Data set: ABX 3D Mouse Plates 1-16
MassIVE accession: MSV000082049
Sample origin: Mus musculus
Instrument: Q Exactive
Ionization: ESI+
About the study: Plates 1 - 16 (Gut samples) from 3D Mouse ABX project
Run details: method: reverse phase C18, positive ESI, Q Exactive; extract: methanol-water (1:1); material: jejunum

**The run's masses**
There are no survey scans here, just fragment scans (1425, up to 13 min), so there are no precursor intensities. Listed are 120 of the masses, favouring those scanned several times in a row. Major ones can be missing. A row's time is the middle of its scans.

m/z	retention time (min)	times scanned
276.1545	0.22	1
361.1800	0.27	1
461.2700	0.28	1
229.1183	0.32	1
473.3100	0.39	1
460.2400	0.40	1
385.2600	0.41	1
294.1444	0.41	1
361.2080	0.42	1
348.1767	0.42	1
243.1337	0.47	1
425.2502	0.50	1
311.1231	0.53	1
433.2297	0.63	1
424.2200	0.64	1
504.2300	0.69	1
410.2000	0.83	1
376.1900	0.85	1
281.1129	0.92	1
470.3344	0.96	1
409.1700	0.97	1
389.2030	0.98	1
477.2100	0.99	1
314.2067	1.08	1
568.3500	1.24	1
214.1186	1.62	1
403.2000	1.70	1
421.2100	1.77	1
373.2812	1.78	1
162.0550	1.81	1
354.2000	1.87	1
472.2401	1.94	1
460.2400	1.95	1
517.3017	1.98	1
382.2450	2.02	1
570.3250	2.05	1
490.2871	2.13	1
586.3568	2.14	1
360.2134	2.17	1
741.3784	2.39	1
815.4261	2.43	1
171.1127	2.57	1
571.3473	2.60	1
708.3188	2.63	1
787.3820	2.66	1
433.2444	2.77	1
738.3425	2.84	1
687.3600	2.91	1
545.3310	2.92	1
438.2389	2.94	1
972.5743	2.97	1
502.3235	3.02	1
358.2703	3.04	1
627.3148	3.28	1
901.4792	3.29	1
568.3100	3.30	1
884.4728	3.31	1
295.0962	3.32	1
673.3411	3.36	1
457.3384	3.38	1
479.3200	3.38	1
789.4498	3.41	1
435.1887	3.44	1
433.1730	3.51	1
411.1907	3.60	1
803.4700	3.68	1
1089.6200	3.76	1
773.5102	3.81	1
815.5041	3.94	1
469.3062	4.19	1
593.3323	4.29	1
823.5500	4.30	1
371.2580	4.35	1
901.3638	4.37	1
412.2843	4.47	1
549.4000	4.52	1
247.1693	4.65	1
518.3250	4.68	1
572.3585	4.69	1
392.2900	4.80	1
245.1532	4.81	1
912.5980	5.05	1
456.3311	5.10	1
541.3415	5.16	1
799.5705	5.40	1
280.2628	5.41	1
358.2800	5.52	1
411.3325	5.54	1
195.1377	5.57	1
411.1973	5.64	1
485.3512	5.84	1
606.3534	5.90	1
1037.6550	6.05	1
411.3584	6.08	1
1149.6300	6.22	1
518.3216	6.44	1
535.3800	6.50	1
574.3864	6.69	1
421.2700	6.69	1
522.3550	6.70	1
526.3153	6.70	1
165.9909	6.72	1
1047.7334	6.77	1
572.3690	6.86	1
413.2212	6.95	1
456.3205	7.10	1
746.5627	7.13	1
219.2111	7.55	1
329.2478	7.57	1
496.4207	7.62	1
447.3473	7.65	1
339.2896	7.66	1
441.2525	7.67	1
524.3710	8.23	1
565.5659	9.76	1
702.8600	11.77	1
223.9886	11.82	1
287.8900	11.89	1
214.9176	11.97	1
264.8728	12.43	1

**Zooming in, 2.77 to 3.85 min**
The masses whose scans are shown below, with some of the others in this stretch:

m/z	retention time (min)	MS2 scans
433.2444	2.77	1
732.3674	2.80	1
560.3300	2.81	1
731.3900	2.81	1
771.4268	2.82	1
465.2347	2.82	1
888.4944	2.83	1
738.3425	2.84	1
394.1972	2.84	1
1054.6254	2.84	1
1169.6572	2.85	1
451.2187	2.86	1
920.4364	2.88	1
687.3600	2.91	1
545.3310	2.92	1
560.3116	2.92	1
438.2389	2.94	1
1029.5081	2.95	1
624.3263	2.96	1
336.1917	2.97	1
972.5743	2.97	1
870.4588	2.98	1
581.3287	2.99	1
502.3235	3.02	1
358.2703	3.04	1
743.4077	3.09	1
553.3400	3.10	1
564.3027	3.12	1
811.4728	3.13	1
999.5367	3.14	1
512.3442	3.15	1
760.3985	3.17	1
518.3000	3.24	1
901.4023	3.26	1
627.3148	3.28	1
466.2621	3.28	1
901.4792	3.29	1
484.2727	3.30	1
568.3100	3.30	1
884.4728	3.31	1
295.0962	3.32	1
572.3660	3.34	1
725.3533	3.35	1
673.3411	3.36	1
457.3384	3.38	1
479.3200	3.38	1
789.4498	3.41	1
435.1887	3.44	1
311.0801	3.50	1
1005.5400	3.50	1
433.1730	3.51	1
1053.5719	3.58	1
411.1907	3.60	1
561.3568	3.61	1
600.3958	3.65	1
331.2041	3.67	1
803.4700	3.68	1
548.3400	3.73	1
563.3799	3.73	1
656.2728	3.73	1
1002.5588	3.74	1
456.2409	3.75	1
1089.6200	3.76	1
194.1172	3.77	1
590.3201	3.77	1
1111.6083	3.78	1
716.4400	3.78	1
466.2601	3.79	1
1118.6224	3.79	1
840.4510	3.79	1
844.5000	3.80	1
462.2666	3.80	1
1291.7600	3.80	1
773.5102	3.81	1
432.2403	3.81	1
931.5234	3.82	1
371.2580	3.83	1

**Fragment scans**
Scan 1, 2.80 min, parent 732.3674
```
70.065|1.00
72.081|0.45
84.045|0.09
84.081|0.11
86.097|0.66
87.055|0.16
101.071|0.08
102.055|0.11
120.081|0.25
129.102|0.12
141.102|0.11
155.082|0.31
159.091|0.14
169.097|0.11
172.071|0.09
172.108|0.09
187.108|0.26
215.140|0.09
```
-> Small ions: 172.108 C7H14N3O2+, 172.071 C6H10N3O3+, 169.097 C8H13N2O2+, 159.091 C10H11N2+, 155.082 C7H11N2O2+, 141.102 C7H13N2O+, 120.081 C8H10N+, 102.055 C4H8NO2+, 101.071 C4H9N2O+, 87.055 C3H7N2O+, 86.097 C5H12N+, 84.081 C5H10N+, 84.045 C4H6NO+, 72.081 C4H10N+, 70.065 C4H8N+. Commonly read as 120.081 (phenylalanine immonium), 86.097 (leucine or isoleucine immonium), 70.065 (proline immonium), though other structures fit.

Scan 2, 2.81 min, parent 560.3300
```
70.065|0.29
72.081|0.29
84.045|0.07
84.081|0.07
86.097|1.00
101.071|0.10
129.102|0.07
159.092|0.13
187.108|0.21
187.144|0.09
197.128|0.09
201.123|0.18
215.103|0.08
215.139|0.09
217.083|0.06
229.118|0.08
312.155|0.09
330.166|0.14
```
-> Ion formula probably C25H46N5O9+. The call may need more than this one scan.
Fragment ions: 70.065 = C4H8N+ | 72.081 = C4H10N+ | 84.045 = C4H6NO+ | 84.081 = C5H10N+ | 86.097 = C5H12N+ | 101.071 = C4H9N2O+ | 159.092 = C10H11N2+ | 187.108 = C8H15N2O3+ | 187.144 = C9H19N2O2+ | 197.128 = C10H17N2O2+ | 201.123 = C9H17N2O3+ | 215.103 = C9H15N2O4+ | 215.139 = C10H19N2O3+ | 217.083 = C8H13N2O5+ | 229.118 = C10H17N2O4+ | 312.155 = C14H22N3O5+ | 330.166 = C14H24N3O6+

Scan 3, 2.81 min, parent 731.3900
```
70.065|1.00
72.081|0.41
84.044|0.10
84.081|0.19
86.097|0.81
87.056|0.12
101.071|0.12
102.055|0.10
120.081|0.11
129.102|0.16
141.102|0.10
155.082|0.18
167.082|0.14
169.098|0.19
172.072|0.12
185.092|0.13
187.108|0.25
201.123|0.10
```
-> Tentative formulas, best first: C42H55N2O9+ 0.14. Small ions: 172.072 C6H10N3O3+, 169.098 C8H13N2O2+, 167.082 C8H11N2O2+, 155.082 C7H11N2O2+, 141.102 C7H13N2O+, 120.081 C8H10N+, 102.055 C4H8NO2+, 101.071 C4H9N2O+, 87.056 C3H7N2O+, 86.097 C5H12N+, 84.081 C5H10N+, 84.044 C4H6NO+, 72.081 C4H10N+, 70.065 C4H8N+. Commonly read as 86.097 (leucine or isoleucine immonium), 84.081 (lysine or pipecolate immonium), 70.065 (proline immonium), though other structures fit.

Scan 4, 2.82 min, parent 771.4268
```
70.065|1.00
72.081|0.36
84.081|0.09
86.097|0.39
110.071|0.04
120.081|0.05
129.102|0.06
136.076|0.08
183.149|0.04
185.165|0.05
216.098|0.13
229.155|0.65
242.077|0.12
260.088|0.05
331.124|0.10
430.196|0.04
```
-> Ion formula probably C34H59N8O12+.
Fragment ions: 70.065 = C4H8N+ | 72.081 = C4H10N+ | 84.081 = C5H10N+ | 86.097 = C5H12N+ | 110.071 = C5H8N3+ | 120.081 = C8H10N+ | 136.076 = C8H10NO+ | 183.149 = C10H19N2O+ | 185.165 = C10H21N2O+ | 229.155 = C11H21N2O3+ | 242.077 = C9H12N3O5+

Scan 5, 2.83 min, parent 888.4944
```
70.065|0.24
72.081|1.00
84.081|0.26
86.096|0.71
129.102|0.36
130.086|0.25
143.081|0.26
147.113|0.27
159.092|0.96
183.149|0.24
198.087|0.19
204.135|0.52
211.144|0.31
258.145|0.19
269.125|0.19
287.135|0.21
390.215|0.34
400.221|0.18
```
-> Ion formula probably C41H66N11O11+.
Fragment ions: 70.065 = C4H8N+ | 72.081 = C4H10N+ | 84.081 = C5H10N+ | 86.096 = C5H12N+ | 130.086 = C6H12NO2+ | 143.081 = C6H11N2O2+ | 147.113 = C6H15N2O2+ | 159.092 = C10H11N2+ | 183.149 = C10H19N2O+ | 198.087 = C8H12N3O3+ | 204.135 = C8H18N3O3+ | 211.144 = C11H19N2O2+ | 258.145 = C11H20N3O4+ | 269.125 = C11H17N4O4+

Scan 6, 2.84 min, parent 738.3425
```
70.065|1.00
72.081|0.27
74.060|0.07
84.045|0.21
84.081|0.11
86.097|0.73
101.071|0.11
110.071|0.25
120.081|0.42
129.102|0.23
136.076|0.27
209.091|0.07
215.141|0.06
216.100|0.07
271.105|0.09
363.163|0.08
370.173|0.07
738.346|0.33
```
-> Ion formula probably C34H49N7NaO10+. Another ion of the same compound would help confirm this.
Fragment ions: 70.065 = C4H8N+ | 72.081 = C4H10N+ | 74.060 = C3H8NO+ | 84.045 = C4H6NO+ | 84.081 = C5H10N+ | 86.097 = C5H12N+ | 101.071 = C4H9N2O+ | 110.071 = C5H8N3+ | 120.081 = C8H10N+ | 136.076 = C8H10NO+ | 215.141 = C13H20NaO+ | 271.105 = C13H16N2NaO3+ | 738.346 = C34H49N7NaO10+ (precursor)

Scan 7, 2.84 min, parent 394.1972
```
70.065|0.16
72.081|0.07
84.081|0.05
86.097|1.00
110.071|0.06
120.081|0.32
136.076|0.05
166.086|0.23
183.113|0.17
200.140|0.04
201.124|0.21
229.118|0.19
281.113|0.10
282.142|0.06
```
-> Likely formula C19H27N3O6 ([M+H]+, ion C19H28N3O6+).
Fragment ions: 70.065 = C4H8N+ | 72.081 = C4H10N+ | 84.081 = C5H10N+ | 86.097 = C5H12N+ | 110.071 = C5H8N3+ | 120.081 = C8H10N+ | 136.076 = C8H10NO+ | 166.086 = C9H12NO2+ | 183.113 = C9H15N2O2+ | 200.140 = C9H18N3O2+ | 201.124 = C9H17N2O3+ | 229.118 = C10H17N2O4+ | 281.113 = C13H17N2O5+

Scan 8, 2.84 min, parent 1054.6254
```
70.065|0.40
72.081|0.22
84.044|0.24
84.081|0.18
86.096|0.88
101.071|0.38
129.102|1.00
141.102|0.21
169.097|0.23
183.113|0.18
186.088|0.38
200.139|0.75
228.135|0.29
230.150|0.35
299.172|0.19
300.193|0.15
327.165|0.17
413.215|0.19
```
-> Small ions: 169.097 C8H13N2O2+, 141.102 C7H13N2O+, 101.071 C4H9N2O+, 86.096 C5H12N+, 84.081 C5H10N+, 84.044 C4H6NO+, 72.081 C4H10N+, 70.065 C4H8N+. Commonly read as 86.096 (leucine or isoleucine immonium), 84.081 (lysine or pipecolate immonium), 84.044 (glutamate or glutamine fragment), though other structures fit.

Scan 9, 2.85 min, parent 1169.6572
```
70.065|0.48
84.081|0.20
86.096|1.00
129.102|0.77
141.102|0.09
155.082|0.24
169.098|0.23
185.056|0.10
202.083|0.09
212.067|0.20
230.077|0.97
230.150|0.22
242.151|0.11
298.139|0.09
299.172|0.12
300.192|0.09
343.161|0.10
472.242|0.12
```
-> Small ions: 169.098 C8H13N2O2+, 155.082 C7H11N2O2+, 141.102 C7H13N2O+, 86.096 C5H12N+, 84.081 C5H10N+, 70.065 C4H8N+. Commonly read as 86.096 (leucine or isoleucine immonium), 84.081 (lysine or pipecolate immonium), 70.065 (proline immonium), though other structures fit.

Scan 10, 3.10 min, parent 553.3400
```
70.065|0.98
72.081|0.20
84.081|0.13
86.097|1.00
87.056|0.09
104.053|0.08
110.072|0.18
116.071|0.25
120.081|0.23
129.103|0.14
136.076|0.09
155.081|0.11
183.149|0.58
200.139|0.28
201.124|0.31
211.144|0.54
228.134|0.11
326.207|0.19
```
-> Small ions: 155.081 C7H11N2O2+, 136.076 C8H10NO+, 120.081 C8H10N+, 116.071 C5H10NO2+, 110.072 C5H8N3+, 87.056 C3H7N2O+, 86.097 C5H12N+, 84.081 C5H10N+, 72.081 C4H10N+, 70.065 C4H8N+. Commonly read as 120.081 (phenylalanine immonium), 110.072 (histidine immonium), 86.097 (leucine or isoleucine immonium), though other structures fit.

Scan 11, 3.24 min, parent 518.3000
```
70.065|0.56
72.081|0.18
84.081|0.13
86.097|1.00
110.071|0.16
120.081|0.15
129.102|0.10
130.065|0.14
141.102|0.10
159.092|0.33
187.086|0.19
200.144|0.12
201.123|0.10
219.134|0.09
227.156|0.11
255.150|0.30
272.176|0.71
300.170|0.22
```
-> Likely formula C26H39N5O6 ([M+H]+, ion C26H40N5O6+). Class: Polypeptides.
Fragment ions: 70.065 = C4H8N+ | 72.081 = C4H10N+ | 84.081 = C5H10N+ | 86.097 = C5H12N+ | 110.071 = C5H8N3+ | 120.081 = C8H10N+ | 130.065 = C9H8N+ | 141.102 = C7H13N2O+ | 159.092 = C10H11N2+ | 187.086 = C11H11N2O+ | 200.144 = C14H18N+ | 201.123 = C9H17N2O3+ | 219.134 = C9H19N2O4+ | 255.150 = C16H19N2O+ | 272.176 = C16H22N3O+ | 300.170 = C17H22N3O2+

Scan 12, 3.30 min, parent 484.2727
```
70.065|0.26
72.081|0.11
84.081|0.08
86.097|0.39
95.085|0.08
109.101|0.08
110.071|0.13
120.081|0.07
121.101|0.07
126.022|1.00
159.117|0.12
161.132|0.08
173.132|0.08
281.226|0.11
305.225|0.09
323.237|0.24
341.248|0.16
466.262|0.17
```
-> Ion formula probably C25H42NO6S+.
Fragment ions: 70.065 = C4H8N+ | 72.081 = C4H10N+ | 84.081 = C5H10N+ | 86.097 = C5H12N+ | 95.085 = C7H11+ | 109.101 = C8H13+ | 120.081 = C8H10N+ | 121.101 = C9H13+ | 126.022 = C2H8NO3S+ | 159.117 = C12H15+ | 161.132 = C12H17+ | 173.132 = C13H17+ | 281.226 = C21H29+ | 305.225 = C23H29+ | 323.237 = C23H31O+ | 341.248 = C23H33O2+ | 466.262 = C25H40NO5S+
Structure candidates, most likely first: CC(CC(=O)NCCS(=O)(=O)O)C1CCC2C3C(O)CC4CC(=O)CCC4(C)C3CCC12C as [M+H]+ (in silico) (7%) | CC(CC(=O)NCCS(=O)(=O)O)C1CCC2C3C(O)C(O)C4CC(O)CCC4(C)C3CCC12C as [M+H-H2O]+ (in silico) (4%) | none of these (89%)

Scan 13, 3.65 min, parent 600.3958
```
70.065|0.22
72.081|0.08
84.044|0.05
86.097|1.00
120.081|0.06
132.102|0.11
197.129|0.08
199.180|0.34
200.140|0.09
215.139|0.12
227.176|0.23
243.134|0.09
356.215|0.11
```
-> Likely formula C29H53N5O8 ([M+H]+, ion C29H54N5O8+).
Fragment ions: 70.065 = C4H8N+ | 72.081 = C4H10N+ | 84.044 = C4H6NO+ | 86.097 = C5H12N+ | 120.081 = C8H10N+ | 132.102 = C6H14NO2+ | 197.129 = C10H17N2O2+ | 199.180 = C11H23N2O+ | 200.140 = C9H18N3O2+ | 215.139 = C10H19N2O3+ | 227.176 = C12H23N2O2+ | 243.134 = C11H19N2O4+

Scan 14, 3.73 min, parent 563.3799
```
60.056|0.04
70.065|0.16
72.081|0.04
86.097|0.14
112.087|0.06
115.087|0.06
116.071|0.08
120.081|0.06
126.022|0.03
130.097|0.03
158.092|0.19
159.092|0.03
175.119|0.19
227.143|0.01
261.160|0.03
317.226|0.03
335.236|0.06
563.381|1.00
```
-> Ion formula probably C30H51N4O6+.
Fragment ions: 70.065 = C4H8N+ | 72.081 = C4H10N+ | 86.097 = C5H12N+ | 112.087 = C5H10N3+ | 115.087 = C5H11N2O+ | 116.071 = C5H10NO2+ | 120.081 = C8H10N+ | 130.097 = C5H12N3O+ | 158.092 = C6H12N3O2+ | 159.092 = C10H11N2+ | 175.119 = C6H15N4O2+ | 227.143 = C16H19O+ | 261.160 = C15H21N2O2+ | 563.381 = C30H51N4O6+ (precursor)

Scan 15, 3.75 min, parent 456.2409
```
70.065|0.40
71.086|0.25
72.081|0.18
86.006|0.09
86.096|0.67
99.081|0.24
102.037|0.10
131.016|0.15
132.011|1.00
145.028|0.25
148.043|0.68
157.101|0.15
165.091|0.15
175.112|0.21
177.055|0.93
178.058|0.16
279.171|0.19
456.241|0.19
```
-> Precursor ion composition C23H38NO6S+; no structure assigned.
Fragment ions: 70.065 = C4H8N+ | 71.086 = C5H11+ | 72.081 = C4H10N+ | 86.006 = C3H4NS+ | 86.096 = C5H12N+ | 99.081 = C6H11O+ | 102.037 = C4H8NS+ | 131.016 = C5H7O2S+ | 132.011 = C4H6NO2S+ | 145.028 = C9H5O2+ | 148.043 = C5H10NO2S+ | 157.101 = C12H13+ | 165.091 = C10H13O2+ | 175.112 = C12H15O+ | 177.055 = C10H9O3+ | 456.241 = C23H38NO6S+ (precursor)

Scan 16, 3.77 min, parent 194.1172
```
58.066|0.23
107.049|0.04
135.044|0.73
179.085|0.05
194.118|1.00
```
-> [M]+ of C11H16NO2; best candidate, uncertain: (4-carboxyphenyl)methyl-trimethylazanium, C[N+](C)(C)Cc1ccc(C(=O)O)cc1.
Fragment ions: 58.066 = C3H8N+ | 107.049 = C7H7O+ | 135.044 = C8H7O2+ | 194.118 = C11H16NO2+ (precursor)
Structure candidates for C11H16NO2 [M]+, most likely first: (4-carboxyphenyl)methyl-trimethylazanium, C[N+](C)(C)Cc1ccc(C(=O)O)cc1 (58%) | (3-carboxyphenyl)methyl-trimethylazanium, C[N+](C)(C)Cc1cccc(C(=O)O)c1 (6%) | none of these (36%)

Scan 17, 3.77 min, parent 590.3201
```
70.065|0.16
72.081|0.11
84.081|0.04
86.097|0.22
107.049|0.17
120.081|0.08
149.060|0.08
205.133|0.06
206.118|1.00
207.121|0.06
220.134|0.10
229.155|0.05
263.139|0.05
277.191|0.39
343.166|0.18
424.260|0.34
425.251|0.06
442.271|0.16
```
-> Small ions: 120.081 C8H10N+, 107.049 C7H7O+, 86.097 C5H12N+, 72.081 C4H10N+, 70.065 C4H8N+. Commonly read as 86.097 (leucine or isoleucine immonium), 70.065 (proline immonium), though other structures fit.

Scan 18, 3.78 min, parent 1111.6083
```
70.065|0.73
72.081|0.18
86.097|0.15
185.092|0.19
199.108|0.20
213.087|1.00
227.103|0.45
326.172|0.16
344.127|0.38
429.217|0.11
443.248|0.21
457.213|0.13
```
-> Small ions: 86.097 C5H12N+, 72.081 C4H10N+, 70.065 C4H8N+. Commonly read as 70.065 (proline immonium), though other structures fit.

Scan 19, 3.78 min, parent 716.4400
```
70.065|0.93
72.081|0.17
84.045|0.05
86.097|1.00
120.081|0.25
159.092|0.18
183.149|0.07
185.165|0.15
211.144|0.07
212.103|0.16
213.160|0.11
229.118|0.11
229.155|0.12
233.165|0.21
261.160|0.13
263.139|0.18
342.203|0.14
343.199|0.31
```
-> Small ions: 159.092 C10H11N2+, 120.081 C8H10N+, 86.097 C5H12N+, 84.045 C4H6NO+, 72.081 C4H10N+, 70.065 C4H8N+. Commonly read as 159.092 (tryptophan immonium), 120.081 (phenylalanine immonium), 86.097 (leucine or isoleucine immonium), though other structures fit.

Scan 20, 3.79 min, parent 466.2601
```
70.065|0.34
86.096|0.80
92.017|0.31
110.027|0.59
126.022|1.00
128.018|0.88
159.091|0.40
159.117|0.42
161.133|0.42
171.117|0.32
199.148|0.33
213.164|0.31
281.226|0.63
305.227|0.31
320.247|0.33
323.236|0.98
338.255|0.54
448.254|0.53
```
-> Small ions: 171.117 C13H15+, 161.133 C12H17+, 159.117 C12H15+, 159.091 C10H11N2+, 86.096 C5H12N+, 70.065 C4H8N+. Commonly read as 159.091 (tryptophan immonium), 86.096 (leucine or isoleucine immonium), 70.065 (proline immonium), though other structures fit.

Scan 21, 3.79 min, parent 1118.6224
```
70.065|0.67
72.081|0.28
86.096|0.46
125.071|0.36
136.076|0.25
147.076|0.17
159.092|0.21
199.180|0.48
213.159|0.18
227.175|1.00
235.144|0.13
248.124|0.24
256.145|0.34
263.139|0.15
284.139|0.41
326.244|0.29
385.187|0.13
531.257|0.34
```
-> Ion formula probably C56H84N11O13+. Class: Polypeptides.
Fragment ions: 70.065 = C4H8N+ | 72.081 = C4H10N+ | 86.096 = C5H12N+ | 125.071 = C6H9N2O+ | 136.076 = C8H10NO+ | 147.076 = C5H11N2O3+ | 159.092 = C10H11N2+ | 199.180 = C11H23N2O+ | 213.159 = C11H21N2O2+ | 227.175 = C12H23N2O2+ | 235.144 = C13H19N2O2+ | 248.124 = C9H18N3O5+ | 256.145 = C15H18N3O+ | 263.139 = C14H19N2O3+ | 284.139 = C16H18N3O2+ | 326.244 = C17H32N3O3+

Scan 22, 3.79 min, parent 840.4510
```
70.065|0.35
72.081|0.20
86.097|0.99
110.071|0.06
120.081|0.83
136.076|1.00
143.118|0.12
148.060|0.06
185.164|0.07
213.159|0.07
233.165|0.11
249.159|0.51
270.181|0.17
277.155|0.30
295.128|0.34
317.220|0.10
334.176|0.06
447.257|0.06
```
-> Likely formula C42H61N7O11 ([M+H]+, ion C42H62N7O11+).
Fragment ions: 70.065 = C4H8N+ | 72.081 = C4H10N+ | 86.097 = C5H12N+ | 110.071 = C5H8N3+ | 120.081 = C8H10N+ | 136.076 = C8H10NO+ | 143.118 = C7H15N2O+ | 148.060 = C5H10NO4+ | 185.164 = C10H21N2O+ | 233.165 = C14H21N2O+ | 249.159 = C14H21N2O2+ | 270.181 = C13H24N3O3+ | 277.155 = C15H21N2O3+ | 295.128 = C14H19N2O5+ | 334.176 = C17H24N3O4+ | 447.257 = C18H35N6O7+

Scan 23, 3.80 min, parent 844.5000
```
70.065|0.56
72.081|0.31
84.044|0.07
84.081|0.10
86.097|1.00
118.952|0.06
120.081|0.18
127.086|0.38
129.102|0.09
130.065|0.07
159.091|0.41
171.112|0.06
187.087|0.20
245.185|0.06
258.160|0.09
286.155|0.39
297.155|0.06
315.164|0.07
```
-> Small ions: 159.091 C10H11N2+, 130.065 C9H8N+, 127.086 C6H11N2O+, 120.081 C8H10N+, 86.097 C5H12N+, 84.081 C5H10N+, 84.044 C4H6NO+, 72.081 C4H10N+, 70.065 C4H8N+. Commonly read as 159.091 (tryptophan immonium), 120.081 (phenylalanine immonium), 86.097 (leucine or isoleucine immonium), though other structures fit.

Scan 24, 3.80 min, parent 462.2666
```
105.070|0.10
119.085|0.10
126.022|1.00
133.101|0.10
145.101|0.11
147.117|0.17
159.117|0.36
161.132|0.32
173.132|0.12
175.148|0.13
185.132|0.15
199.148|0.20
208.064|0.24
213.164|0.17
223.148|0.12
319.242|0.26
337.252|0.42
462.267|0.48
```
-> Ion formula probably C26H40NO4S+.
Fragment ions: 105.070 = C8H9+ | 119.085 = C9H11+ | 126.022 = C2H8NO3S+ | 133.101 = C10H13+ | 145.101 = C11H13+ | 147.117 = C11H15+ | 159.117 = C12H15+ | 161.132 = C12H17+ | 173.132 = C13H17+ | 175.148 = C13H19+ | 185.132 = C14H17+ | 199.148 = C15H19+ | 208.064 = C7H14NO4S+ | 213.164 = C16H21+ | 223.148 = C17H19+ | 319.242 = C24H31+ | 337.252 = C24H33O+ | 462.267 = C26H40NO4S+ (precursor)

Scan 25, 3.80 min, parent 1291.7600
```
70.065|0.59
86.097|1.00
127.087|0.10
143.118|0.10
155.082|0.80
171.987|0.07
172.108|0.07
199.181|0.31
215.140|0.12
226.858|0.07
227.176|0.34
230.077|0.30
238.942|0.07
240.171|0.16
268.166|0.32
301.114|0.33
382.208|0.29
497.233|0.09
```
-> Small ions: 172.108 C7H14N3O2+, 155.082 C7H11N2O2+, 143.118 C7H15N2O+, 127.087 C6H11N2O+, 86.097 C5H12N+, 70.065 C4H8N+. Commonly read as 86.097 (leucine or isoleucine immonium), 70.065 (proline immonium), though other structures fit.

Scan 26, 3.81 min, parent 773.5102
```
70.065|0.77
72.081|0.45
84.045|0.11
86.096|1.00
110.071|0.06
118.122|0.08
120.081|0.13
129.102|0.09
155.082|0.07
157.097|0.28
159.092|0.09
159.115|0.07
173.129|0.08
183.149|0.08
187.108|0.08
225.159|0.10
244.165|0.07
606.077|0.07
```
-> Small ions: 173.129 C8H17N2O2+, 159.092 C10H11N2+, 157.097 C7H13N2O2+, 155.082 C7H11N2O2+, 120.081 C8H10N+, 118.122 C6H16NO+, 110.071 C5H8N3+, 86.096 C5H12N+, 84.045 C4H6NO+, 72.081 C4H10N+, 70.065 C4H8N+. Commonly read as 86.096 (leucine or isoleucine immonium), 70.065 (proline immonium), though other structures fit.

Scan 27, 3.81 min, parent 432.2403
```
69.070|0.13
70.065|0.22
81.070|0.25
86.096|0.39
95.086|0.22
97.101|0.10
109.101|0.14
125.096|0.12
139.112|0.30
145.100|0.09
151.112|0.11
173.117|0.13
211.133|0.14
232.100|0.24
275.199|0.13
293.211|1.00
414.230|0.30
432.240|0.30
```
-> Ion formula probably C21H38NO6S+. Another ion of the same compound would help confirm this.
Fragment ions: 69.070 = C5H9+ | 70.065 = C4H8N+ | 81.070 = C6H9+ | 86.096 = C5H12N+ | 95.086 = C7H11+ | 97.101 = C7H13+ | 109.101 = C8H13+ | 125.096 = C8H13O+ | 139.112 = C9H15O+ | 145.100 = C11H13+ | 151.112 = C10H15O+ | 173.117 = C9H17O3+ | 211.133 = C12H19O3+ | 232.100 = C10H18NO3S+ | 293.211 = C18H29O3+ | 414.230 = C21H36NO5S+ | 432.240 = C21H38NO6S+ (precursor)

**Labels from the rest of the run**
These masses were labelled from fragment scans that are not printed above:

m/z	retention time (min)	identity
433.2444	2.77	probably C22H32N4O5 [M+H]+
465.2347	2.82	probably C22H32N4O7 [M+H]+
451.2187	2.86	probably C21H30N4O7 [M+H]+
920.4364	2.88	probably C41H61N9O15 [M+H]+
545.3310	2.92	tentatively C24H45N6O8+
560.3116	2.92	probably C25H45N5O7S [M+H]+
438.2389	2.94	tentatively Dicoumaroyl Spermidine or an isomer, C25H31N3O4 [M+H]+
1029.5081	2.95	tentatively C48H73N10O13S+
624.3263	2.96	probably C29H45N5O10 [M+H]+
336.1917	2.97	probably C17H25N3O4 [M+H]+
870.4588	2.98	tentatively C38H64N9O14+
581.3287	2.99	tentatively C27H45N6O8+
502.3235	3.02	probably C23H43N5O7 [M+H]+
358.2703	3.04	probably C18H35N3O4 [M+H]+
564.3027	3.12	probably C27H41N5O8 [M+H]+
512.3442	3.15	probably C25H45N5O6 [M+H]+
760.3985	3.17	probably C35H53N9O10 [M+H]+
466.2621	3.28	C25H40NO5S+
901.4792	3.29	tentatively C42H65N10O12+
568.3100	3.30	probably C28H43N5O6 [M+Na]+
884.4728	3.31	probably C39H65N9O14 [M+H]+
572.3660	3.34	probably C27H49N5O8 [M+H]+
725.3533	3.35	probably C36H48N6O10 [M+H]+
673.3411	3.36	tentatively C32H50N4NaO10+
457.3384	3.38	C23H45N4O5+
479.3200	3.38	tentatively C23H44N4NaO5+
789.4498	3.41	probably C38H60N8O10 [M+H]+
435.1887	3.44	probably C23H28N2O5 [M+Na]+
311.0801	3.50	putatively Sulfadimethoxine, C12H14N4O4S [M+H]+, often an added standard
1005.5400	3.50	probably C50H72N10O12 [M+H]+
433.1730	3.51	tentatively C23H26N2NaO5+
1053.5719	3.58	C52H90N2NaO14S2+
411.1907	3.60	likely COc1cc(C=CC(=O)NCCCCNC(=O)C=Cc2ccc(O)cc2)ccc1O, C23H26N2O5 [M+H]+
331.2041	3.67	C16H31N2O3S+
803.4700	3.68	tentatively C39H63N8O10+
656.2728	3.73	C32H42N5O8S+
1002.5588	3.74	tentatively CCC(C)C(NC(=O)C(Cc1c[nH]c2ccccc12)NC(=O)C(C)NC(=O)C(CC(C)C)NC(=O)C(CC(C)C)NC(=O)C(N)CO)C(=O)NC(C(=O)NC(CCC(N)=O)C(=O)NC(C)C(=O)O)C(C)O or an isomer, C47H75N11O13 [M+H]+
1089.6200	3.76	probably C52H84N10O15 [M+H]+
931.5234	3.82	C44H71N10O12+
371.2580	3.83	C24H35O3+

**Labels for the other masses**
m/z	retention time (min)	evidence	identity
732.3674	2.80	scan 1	not assigned
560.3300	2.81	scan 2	tentatively C25H46N5O9+
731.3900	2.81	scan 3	not assigned
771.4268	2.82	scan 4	tentatively C34H59N8O12+
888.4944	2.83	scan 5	tentatively C41H66N11O11+
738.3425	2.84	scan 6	tentatively C34H49N7NaO10+
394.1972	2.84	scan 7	probably C19H27N3O6 [M+H]+
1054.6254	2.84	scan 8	not assigned
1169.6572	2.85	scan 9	not assigned
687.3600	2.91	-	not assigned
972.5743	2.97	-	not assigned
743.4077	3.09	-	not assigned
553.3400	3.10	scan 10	not assigned
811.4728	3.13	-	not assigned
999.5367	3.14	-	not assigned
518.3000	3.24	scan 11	probably C26H39N5O6 [M+H]+
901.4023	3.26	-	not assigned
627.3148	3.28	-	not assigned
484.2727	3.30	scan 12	tentatively C25H42NO6S+
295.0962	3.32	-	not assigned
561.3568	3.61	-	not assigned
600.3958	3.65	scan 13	probably C29H53N5O8 [M+H]+
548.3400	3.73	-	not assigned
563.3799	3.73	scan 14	tentatively C30H51N4O6+
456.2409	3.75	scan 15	C23H38NO6S+
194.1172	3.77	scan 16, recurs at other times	tentatively (4-carboxyphenyl)methyl-trimethylazanium, C11H16NO2 [M]+, usually a lab contaminant (perhaps background, or a peak's tail)
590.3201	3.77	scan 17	not assigned
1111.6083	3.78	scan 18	not assigned
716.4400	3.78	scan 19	not assigned
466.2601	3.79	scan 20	not assigned
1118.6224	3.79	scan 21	tentatively C56H84N11O13+
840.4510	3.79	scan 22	probably C42H61N7O11 [M+H]+
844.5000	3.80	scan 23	not assigned
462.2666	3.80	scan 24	tentatively C26H40NO4S+
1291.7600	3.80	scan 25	not assigned
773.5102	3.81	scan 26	not assigned
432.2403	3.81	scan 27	tentatively C21H38NO6S+